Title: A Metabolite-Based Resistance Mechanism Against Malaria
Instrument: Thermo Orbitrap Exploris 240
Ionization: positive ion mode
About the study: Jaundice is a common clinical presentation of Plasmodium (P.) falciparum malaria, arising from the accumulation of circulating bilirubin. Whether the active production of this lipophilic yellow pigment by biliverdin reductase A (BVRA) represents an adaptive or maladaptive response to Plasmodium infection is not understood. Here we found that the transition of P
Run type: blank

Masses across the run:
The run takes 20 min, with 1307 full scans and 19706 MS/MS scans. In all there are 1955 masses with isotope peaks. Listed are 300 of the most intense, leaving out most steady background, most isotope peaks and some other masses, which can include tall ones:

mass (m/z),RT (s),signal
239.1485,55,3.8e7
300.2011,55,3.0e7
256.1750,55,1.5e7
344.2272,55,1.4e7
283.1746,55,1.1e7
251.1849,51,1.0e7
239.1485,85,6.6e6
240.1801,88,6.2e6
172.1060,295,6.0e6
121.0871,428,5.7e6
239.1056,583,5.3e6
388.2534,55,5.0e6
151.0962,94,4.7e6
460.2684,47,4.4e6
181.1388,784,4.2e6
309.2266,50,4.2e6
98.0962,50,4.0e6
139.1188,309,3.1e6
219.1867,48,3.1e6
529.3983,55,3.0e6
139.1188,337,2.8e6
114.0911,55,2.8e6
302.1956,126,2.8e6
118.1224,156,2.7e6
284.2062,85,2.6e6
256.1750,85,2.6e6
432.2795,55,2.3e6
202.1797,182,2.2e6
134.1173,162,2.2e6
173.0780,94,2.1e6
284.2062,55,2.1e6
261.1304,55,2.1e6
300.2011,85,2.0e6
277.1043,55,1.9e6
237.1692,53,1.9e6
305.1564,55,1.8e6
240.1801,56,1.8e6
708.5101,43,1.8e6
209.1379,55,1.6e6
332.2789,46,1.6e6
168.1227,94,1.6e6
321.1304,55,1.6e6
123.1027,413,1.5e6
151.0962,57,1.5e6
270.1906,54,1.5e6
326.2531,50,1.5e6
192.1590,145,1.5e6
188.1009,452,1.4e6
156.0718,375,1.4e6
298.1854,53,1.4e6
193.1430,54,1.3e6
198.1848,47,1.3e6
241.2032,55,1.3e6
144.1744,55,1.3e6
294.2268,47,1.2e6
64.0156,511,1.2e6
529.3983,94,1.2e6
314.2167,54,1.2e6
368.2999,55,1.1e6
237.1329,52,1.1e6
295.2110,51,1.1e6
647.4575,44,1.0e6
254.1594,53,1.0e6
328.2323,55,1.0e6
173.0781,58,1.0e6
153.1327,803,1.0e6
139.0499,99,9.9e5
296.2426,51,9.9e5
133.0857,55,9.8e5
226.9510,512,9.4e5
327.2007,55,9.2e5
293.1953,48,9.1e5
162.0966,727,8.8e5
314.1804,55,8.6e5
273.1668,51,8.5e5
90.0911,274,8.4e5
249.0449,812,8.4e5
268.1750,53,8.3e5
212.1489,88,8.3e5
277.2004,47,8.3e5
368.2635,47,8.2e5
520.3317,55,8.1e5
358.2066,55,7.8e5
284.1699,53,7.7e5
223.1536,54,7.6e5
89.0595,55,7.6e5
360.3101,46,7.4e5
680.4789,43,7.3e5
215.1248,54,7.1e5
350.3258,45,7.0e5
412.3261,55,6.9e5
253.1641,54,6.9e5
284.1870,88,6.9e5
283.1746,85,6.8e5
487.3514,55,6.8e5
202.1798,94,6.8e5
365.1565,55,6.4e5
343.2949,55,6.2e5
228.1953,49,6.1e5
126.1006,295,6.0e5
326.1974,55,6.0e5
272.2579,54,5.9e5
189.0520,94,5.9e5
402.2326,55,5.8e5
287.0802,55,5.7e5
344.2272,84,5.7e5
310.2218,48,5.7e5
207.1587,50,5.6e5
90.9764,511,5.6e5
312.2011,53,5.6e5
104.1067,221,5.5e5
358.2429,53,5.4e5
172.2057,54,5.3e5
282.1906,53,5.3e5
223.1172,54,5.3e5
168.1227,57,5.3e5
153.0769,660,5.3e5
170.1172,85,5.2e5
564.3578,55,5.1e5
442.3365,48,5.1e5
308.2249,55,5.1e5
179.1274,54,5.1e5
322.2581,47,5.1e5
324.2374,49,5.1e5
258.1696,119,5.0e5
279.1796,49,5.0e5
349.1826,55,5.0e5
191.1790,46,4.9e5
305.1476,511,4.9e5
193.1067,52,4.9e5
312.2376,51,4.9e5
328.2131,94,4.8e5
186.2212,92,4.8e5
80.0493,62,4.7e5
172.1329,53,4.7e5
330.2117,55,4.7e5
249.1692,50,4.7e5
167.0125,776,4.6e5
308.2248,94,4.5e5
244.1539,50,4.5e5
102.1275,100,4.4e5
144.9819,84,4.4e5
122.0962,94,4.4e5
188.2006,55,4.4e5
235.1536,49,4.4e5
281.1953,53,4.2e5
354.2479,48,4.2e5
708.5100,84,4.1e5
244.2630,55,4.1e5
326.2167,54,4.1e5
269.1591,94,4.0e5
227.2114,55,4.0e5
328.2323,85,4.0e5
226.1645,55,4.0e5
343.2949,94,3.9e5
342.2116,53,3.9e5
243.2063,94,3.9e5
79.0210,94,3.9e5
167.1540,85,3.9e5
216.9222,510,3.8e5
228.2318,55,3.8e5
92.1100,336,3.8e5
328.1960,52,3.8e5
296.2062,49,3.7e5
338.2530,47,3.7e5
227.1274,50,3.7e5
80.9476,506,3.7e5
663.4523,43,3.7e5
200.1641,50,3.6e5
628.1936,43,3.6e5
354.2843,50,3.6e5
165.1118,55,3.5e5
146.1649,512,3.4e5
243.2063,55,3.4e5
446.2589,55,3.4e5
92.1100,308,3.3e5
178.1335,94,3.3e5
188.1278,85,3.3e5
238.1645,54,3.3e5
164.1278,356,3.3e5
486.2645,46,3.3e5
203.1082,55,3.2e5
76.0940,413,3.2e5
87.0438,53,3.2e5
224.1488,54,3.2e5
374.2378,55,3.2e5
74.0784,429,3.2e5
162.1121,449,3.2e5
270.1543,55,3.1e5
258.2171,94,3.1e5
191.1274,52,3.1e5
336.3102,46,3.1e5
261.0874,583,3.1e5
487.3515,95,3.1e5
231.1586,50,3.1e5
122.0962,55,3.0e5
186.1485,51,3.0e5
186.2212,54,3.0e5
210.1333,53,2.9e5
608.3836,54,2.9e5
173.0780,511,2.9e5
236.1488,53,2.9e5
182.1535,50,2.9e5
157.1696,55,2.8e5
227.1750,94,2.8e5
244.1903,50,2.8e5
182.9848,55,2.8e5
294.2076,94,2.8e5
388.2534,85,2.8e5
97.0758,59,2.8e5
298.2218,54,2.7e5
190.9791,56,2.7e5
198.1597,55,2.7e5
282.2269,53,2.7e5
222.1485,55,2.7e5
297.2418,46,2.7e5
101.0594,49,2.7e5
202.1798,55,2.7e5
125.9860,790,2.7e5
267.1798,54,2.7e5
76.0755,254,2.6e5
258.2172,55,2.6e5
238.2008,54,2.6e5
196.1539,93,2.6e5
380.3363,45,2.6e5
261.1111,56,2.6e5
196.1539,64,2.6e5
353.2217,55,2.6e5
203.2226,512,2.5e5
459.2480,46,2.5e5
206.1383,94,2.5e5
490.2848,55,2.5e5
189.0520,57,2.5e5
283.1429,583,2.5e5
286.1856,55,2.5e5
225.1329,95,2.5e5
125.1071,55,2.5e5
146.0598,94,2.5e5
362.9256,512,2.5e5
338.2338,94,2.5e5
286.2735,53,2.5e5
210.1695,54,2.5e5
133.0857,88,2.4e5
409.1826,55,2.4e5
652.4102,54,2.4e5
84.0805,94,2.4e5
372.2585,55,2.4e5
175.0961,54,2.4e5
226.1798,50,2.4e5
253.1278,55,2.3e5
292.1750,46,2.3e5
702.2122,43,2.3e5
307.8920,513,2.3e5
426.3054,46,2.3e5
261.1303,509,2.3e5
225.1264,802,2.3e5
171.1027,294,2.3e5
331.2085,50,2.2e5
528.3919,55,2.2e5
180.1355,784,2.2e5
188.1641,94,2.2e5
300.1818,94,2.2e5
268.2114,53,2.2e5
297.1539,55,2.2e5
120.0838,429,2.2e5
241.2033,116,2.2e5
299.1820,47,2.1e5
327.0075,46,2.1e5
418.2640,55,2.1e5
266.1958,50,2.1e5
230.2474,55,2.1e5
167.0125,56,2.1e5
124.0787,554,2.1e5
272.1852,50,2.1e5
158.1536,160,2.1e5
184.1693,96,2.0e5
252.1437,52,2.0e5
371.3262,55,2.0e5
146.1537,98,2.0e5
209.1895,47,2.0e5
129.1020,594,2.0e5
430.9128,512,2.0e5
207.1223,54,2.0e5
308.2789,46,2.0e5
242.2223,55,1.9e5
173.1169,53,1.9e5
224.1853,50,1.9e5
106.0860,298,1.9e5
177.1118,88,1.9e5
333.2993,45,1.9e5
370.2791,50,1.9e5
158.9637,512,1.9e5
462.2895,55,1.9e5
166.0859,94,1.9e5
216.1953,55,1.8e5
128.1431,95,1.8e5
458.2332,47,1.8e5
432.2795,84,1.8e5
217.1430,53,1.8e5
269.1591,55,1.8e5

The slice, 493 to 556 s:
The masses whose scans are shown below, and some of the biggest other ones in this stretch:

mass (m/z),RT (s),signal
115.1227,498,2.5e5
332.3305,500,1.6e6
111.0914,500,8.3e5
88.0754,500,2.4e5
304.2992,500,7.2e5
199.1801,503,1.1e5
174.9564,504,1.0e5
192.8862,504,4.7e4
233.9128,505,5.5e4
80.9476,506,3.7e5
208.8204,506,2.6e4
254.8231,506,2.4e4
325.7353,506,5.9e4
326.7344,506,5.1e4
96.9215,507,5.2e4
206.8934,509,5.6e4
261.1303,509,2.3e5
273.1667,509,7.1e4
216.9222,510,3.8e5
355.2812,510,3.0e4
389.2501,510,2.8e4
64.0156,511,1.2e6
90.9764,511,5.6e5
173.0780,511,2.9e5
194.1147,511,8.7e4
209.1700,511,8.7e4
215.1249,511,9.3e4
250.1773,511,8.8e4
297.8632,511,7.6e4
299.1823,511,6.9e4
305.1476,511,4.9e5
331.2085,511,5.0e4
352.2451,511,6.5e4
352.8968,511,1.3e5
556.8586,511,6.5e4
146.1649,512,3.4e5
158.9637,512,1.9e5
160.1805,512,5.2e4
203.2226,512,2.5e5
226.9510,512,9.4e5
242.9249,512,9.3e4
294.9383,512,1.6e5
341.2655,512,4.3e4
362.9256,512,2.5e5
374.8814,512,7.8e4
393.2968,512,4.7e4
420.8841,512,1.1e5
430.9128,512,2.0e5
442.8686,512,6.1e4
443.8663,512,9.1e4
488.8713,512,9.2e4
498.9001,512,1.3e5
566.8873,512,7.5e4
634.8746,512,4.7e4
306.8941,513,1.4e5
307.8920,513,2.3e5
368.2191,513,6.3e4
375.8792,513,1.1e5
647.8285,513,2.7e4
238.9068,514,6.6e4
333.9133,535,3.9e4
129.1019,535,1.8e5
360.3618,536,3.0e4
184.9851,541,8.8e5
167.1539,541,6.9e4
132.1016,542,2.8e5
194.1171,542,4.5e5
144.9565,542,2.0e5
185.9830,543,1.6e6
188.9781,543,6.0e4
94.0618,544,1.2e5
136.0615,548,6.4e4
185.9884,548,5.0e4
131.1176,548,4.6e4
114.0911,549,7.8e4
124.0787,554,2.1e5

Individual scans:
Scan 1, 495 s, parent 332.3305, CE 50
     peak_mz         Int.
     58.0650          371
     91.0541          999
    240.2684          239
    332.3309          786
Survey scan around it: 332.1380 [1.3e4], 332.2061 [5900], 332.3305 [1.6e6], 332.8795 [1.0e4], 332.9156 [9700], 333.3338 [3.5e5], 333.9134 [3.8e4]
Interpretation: [M]+ of C23H42N: Benzyl-dimethyl-tetradecylammonium, CCCCCCCCCCCCCC[N+](C)(C)Cc1ccccc1, or an isomer much like it. Class: Benzene and substituted derivatives.
Peak assignments: 332.3309 = C23H42N+ precursor | 240.2684 = C16H34N+ loss of C7H8 | 91.0541 = C7H7+ | 58.0650 = C3H8N+

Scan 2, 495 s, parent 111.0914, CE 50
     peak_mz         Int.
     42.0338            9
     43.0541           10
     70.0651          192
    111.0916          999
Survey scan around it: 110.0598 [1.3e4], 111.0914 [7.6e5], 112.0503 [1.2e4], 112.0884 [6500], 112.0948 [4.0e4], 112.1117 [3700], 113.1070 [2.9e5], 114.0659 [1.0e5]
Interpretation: Composition C6H11N2+; not identified further.
Peak assignments: 111.0916 = C6H11N2+ precursor | 70.0651 = C4H8N+ loss of C2H3N | 43.0541 = C3H7+ loss of C3H4N2 | 42.0338 = C2H4N+ loss of C4H7N

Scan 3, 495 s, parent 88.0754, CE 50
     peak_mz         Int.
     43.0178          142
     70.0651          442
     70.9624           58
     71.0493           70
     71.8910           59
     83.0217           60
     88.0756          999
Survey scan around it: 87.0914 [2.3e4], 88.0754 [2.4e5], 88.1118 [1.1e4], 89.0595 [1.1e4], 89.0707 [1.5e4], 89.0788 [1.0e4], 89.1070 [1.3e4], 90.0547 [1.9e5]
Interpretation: C4H10NO+; most likely C4H9NO as [M+H]+. No structure assigned.
Structure candidates for C4H9NO [M+H]+, most likely first: 3-aminobutan-2-one, CC(=O)C(C)N: 0.23 | 4-iminobutan-2-ol, CC(O)CC=N: 0.03 | not listed: 0.74
Peak assignments: 88.0756 = C4H10NO+ precursor | 71.0493 = C4H7O+ loss of NH3 | 70.0651 = C4H8N+ loss of H2O | 43.0178 = C2H3O+ loss of C2H7N

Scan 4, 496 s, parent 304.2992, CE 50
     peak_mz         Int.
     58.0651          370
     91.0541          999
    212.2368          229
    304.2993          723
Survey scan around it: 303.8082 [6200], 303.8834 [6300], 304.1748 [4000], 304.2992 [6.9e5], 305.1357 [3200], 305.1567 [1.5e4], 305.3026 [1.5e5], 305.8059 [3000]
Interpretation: Composition C21H38N+; not identified further. Class: Benzene and substituted derivatives.
Peak assignments: 304.2993 = C21H38N+ precursor | 212.2368 = C14H30N+ loss of C7H8 | 91.0541 = C7H7+ | 58.0651 = C3H8N+

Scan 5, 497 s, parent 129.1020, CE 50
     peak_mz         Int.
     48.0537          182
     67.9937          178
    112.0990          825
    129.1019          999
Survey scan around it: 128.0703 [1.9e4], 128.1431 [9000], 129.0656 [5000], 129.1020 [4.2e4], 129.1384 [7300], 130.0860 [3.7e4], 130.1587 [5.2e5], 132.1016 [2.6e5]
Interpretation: Composition C6H13N2O+; not identified further.

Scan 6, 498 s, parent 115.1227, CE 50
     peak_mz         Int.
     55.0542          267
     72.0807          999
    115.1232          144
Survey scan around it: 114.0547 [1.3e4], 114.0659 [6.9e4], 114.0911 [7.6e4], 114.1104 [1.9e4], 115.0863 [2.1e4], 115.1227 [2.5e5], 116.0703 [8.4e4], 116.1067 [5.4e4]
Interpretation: Composition C6H15N2+; not identified further.
Peak assignments: 115.1232 = C6H15N2+ precursor | 72.0807 = C4H10N+ loss of C2H5N | 55.0542 = C4H7+ loss of C2H8N2

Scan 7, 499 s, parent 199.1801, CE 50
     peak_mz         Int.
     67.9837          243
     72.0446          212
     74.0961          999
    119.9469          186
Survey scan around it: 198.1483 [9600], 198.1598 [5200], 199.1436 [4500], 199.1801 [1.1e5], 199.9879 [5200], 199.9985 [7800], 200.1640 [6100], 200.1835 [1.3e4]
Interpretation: Composition C11H23N2O+; not identified further.
Peak assignments: 74.0961 = C4H12N+ | 72.0446 = C3H6NO+

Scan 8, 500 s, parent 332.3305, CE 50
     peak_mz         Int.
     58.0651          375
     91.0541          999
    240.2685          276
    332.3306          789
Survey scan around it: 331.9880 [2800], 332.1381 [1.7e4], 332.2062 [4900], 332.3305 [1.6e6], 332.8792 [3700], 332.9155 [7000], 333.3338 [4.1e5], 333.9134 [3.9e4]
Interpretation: [M]+ of C23H42N: Benzyl-dimethyl-tetradecylammonium, CCCCCCCCCCCCCC[N+](C)(C)Cc1ccccc1, or an isomer much like it. Class: Benzene and substituted derivatives.
Peak assignments: 332.3306 = C23H42N+ precursor | 240.2685 = C16H34N+ loss of C7H8 | 91.0541 = C7H7+ | 58.0651 = C3H8N+

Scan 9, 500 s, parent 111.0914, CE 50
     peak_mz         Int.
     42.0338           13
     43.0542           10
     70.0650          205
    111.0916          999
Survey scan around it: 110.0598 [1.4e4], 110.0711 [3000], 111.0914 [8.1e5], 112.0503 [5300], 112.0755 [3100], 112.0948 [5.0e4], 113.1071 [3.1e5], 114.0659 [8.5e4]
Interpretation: Composition C6H11N2+; not identified further.
Peak assignments: 111.0916 = C6H11N2+ precursor | 70.0650 = C4H8N+ loss of C2H3N | 43.0542 = C3H7+ loss of C3H4N2 | 42.0338 = C2H4N+ loss of C4H7N

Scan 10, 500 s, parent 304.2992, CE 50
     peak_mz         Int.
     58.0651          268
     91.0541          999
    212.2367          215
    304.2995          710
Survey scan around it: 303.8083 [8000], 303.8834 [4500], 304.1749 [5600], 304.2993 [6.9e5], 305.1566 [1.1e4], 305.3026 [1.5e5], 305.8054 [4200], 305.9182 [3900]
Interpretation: Composition C21H38N+; not identified further. Class: Benzene and substituted derivatives.
Peak assignments: 304.2995 = C21H38N+ precursor | 212.2367 = C14H30N+ loss of C7H8 | 91.0541 = C7H7+ | 58.0651 = C3H8N+

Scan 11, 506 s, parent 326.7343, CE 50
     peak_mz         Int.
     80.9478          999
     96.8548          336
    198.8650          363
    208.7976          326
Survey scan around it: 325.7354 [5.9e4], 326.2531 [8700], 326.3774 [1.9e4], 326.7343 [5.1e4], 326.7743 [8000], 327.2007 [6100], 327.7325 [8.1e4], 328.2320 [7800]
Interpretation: Likely inorganic or metal-containing ion.

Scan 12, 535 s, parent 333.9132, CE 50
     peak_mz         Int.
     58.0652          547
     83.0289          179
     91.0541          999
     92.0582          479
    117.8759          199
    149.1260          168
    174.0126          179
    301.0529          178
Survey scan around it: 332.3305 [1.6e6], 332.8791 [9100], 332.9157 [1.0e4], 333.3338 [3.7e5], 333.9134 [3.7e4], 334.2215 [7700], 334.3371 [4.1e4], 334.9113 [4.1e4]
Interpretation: Unknown. The spectrum may be mixed.

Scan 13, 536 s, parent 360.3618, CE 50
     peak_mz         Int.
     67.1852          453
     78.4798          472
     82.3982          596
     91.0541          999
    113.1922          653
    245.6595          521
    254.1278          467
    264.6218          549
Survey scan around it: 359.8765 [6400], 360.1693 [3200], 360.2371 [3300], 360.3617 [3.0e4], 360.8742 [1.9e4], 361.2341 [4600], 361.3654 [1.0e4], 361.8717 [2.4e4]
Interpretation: Best ion formula, uncertain: C25H46N+. A better scan would help confirm this. Much of the strong signal is not assigned to this ion.

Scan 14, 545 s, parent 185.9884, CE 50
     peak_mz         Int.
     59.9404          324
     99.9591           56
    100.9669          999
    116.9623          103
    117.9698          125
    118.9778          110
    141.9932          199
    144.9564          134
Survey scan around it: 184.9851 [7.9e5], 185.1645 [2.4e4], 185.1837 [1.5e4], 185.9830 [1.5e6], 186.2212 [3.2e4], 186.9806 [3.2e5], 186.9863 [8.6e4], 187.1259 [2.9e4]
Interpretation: Likely inorganic or metal-containing ion. The spectrum may be mixed.

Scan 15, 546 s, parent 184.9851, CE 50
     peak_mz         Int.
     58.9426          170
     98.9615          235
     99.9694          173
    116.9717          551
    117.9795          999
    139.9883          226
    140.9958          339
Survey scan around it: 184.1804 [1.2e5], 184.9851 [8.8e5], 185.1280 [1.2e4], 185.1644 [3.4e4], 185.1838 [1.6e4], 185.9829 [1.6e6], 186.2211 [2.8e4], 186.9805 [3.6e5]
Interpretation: Likely inorganic or metal-containing ion.

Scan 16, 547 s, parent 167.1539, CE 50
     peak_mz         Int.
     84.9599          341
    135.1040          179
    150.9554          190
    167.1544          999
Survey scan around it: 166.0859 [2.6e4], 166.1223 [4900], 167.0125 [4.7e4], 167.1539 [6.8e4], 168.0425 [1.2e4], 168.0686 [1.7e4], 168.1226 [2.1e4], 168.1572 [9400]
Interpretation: Composition C10H19N2+; not identified further. A better scan would help confirm this.

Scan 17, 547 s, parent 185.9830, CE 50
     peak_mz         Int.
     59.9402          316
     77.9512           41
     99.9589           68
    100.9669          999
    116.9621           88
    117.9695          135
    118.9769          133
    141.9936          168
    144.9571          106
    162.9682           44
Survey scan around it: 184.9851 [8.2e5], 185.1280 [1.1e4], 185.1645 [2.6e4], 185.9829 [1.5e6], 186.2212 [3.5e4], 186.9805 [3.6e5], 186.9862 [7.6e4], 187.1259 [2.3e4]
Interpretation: Likely inorganic or metal-containing ion.

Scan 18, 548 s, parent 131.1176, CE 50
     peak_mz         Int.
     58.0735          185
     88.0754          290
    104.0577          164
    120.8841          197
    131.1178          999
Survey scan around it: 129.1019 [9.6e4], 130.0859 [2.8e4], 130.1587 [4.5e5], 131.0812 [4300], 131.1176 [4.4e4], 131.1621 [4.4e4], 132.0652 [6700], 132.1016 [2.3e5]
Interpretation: Composition C6H15N2O+; not identified further. The spectrum may be mixed.

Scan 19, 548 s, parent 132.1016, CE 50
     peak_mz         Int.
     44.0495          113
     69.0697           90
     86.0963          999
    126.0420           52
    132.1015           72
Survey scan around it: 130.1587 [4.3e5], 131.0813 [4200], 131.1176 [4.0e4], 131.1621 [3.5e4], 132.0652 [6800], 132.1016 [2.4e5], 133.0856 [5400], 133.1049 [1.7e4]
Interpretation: [M+H]+ of C6H13NO2; probably Leucine, CC(C)CC(N)C(=O)O or a near isomer. Class: Carboxylic acids and derivatives.
Peak assignments: 132.1015 = C6H14NO2+ precursor | 86.0963 = C5H12N+ loss of CH2O2 | 69.0697 = C5H9+ loss of CH5NO2 | 44.0495 = C2H6N+ loss of C4H8O2

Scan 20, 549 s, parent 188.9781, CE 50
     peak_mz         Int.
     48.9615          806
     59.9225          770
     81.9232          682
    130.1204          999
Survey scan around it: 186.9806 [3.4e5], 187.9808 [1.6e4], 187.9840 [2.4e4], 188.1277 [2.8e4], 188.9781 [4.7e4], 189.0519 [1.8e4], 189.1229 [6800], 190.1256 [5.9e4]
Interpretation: Likely inorganic or metal-containing ion.

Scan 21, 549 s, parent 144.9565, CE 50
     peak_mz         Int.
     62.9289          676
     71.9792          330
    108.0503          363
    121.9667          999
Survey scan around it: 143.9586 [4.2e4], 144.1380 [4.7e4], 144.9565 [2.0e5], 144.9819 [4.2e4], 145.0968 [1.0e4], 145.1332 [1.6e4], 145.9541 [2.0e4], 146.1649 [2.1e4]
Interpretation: Likely inorganic or metal-containing ion.

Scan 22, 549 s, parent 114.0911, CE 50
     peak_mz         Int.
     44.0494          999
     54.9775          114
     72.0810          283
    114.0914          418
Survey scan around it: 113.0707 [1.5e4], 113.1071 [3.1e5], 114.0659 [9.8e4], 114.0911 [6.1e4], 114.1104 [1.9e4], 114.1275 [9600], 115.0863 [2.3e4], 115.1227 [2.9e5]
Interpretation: C6H12NO+; most likely C6H11NO as [M+H]+. No structure assigned. The spectrum may be mixed.
Structure candidates, most likely first: 1-(2,3-dimethylaziridin-1-yl)ethanone, CC(=O)N1C(C)C1C as [M+H]+: 0.09 | 1-(2,2-dimethylaziridin-1-yl)ethanone, CC(=O)N1CC1(C)C as [M+H]+: 0.05 | Norleucine, CCCCC(N)C(=O)O as [M+H-H2O]+: 0.04 | not listed: 0.82
Peak assignments: 114.0914 = C6H12NO+ precursor | 72.0810 = C4H10N+ loss of C2H2O | 44.0494 = C2H6N+ loss of C4H6O

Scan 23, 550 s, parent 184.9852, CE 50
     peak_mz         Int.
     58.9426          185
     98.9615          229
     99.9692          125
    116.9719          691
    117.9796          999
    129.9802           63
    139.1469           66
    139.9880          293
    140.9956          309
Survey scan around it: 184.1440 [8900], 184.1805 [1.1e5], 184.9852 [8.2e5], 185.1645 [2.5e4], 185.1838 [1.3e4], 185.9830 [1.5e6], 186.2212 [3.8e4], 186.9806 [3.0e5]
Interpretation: Likely inorganic or metal-containing ion.

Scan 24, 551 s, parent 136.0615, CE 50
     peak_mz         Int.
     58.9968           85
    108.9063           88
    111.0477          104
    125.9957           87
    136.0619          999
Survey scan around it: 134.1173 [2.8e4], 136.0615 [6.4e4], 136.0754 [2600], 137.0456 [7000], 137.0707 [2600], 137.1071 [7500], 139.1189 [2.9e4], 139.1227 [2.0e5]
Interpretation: Composition C5H6N5+; not identified further. A better scan would help confirm this.

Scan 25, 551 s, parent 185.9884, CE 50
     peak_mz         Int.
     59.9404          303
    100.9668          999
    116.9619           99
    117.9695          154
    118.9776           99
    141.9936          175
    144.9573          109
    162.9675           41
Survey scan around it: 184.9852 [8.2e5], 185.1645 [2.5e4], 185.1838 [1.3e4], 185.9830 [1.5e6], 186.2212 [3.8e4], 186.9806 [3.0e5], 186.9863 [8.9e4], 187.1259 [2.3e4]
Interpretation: Likely inorganic or metal-containing ion. The spectrum may be mixed.

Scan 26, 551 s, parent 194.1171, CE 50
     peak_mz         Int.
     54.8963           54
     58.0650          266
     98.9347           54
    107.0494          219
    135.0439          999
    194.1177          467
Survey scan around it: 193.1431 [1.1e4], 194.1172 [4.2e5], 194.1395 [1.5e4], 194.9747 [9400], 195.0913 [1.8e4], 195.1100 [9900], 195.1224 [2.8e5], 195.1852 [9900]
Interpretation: Neutral losses: C3H9N to 135.0439.

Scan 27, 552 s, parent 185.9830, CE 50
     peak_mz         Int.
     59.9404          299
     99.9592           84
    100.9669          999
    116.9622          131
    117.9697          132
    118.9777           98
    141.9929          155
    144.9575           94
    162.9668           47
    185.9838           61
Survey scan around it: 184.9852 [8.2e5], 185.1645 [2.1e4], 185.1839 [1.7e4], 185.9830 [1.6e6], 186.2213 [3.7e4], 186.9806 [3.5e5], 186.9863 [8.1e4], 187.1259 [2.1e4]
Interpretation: Likely inorganic or metal-containing ion.

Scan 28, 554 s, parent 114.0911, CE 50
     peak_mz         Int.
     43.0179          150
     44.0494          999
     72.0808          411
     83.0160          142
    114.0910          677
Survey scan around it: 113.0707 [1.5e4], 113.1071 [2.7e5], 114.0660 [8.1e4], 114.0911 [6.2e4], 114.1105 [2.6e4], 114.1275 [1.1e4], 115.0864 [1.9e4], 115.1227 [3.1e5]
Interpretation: Best ion formula, uncertain: C6H12NO+. The spectrum may be mixed.
Peak assignments: 114.0910 = C6H12NO+ precursor | 72.0808 = C4H10N+ loss of C2H2O | 44.0494 = C2H6N+ loss of C4H6O | 43.0179 = C2H3O+ loss of C4H9N

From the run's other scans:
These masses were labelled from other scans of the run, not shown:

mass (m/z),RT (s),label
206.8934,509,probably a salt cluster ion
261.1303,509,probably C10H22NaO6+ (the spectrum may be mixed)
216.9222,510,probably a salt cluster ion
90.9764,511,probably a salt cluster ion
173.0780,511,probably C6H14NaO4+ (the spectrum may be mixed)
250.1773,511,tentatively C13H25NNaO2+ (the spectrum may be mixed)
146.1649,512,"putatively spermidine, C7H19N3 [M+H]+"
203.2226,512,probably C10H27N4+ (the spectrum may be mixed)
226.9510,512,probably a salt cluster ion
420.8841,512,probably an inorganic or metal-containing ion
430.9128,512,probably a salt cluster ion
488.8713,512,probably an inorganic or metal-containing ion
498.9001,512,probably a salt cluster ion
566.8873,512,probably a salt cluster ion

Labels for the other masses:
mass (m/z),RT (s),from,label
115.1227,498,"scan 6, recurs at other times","C6H15N2+ (perhaps background, or a peak's tail)"
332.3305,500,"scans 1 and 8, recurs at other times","Benzyl-dimethyl-tetradecylammonium or an isomer, C23H42N [M]+, usually a lab contaminant (perhaps background, or a peak's tail)"
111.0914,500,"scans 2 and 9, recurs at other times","C6H11N2+ (perhaps background, or a peak's tail)"
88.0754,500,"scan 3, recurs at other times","probably C4H9NO [M+H]+ (perhaps background, or a peak's tail)"
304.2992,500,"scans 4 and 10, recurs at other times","C21H38N+ (perhaps background, or a peak's tail)"
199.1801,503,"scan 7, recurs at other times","C11H23N2O+ (perhaps background, or a peak's tail)"
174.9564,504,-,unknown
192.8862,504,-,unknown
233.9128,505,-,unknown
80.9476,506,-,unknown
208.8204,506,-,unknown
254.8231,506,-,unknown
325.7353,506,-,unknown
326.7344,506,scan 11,probably an inorganic or metal-containing ion
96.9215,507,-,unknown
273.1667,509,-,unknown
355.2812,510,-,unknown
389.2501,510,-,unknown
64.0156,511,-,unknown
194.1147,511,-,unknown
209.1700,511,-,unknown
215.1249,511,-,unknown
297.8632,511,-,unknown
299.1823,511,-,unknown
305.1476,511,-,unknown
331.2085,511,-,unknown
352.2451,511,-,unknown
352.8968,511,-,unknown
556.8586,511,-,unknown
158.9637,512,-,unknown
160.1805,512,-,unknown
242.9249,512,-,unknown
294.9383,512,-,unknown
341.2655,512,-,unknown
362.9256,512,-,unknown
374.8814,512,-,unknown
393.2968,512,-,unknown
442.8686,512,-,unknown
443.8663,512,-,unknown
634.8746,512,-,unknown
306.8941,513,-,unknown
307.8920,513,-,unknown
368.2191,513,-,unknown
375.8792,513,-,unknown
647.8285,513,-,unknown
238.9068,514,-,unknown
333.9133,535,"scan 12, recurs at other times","unknown (perhaps background, or a peak's tail)"
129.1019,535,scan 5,C6H13N2O+
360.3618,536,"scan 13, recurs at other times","tentatively C25H46N+ (the spectrum may be mixed) (perhaps background, or a peak's tail)"
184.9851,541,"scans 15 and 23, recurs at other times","probably an inorganic or metal-containing ion (perhaps background, or a peak's tail)"
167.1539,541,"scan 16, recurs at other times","probably C10H19N2+ (perhaps background, or a peak's tail)"
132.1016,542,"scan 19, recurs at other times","likely Leucine or an isomer, C6H13NO2 [M+H]+ (perhaps background, or a peak's tail)"
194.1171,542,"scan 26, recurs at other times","unknown (perhaps background, or a peak's tail)"
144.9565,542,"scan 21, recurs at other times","probably an inorganic or metal-containing ion (perhaps background, or a peak's tail)"
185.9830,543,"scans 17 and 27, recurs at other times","probably an inorganic or metal-containing ion (perhaps background, or a peak's tail)"
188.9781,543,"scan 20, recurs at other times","probably an inorganic or metal-containing ion (perhaps background, or a peak's tail)"
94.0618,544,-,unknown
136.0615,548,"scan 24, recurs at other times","probably C5H6N5+ (perhaps background, or a peak's tail)"
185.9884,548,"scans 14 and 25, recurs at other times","probably an inorganic or metal-containing ion (perhaps background, or a peak's tail)"
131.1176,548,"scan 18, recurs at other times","probably C6H15N2O+ (the spectrum may be mixed) (perhaps background, or a peak's tail)"
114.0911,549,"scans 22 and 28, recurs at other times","probably C6H11NO [M+H]+ (the spectrum may be mixed) (perhaps background, or a peak's tail)"
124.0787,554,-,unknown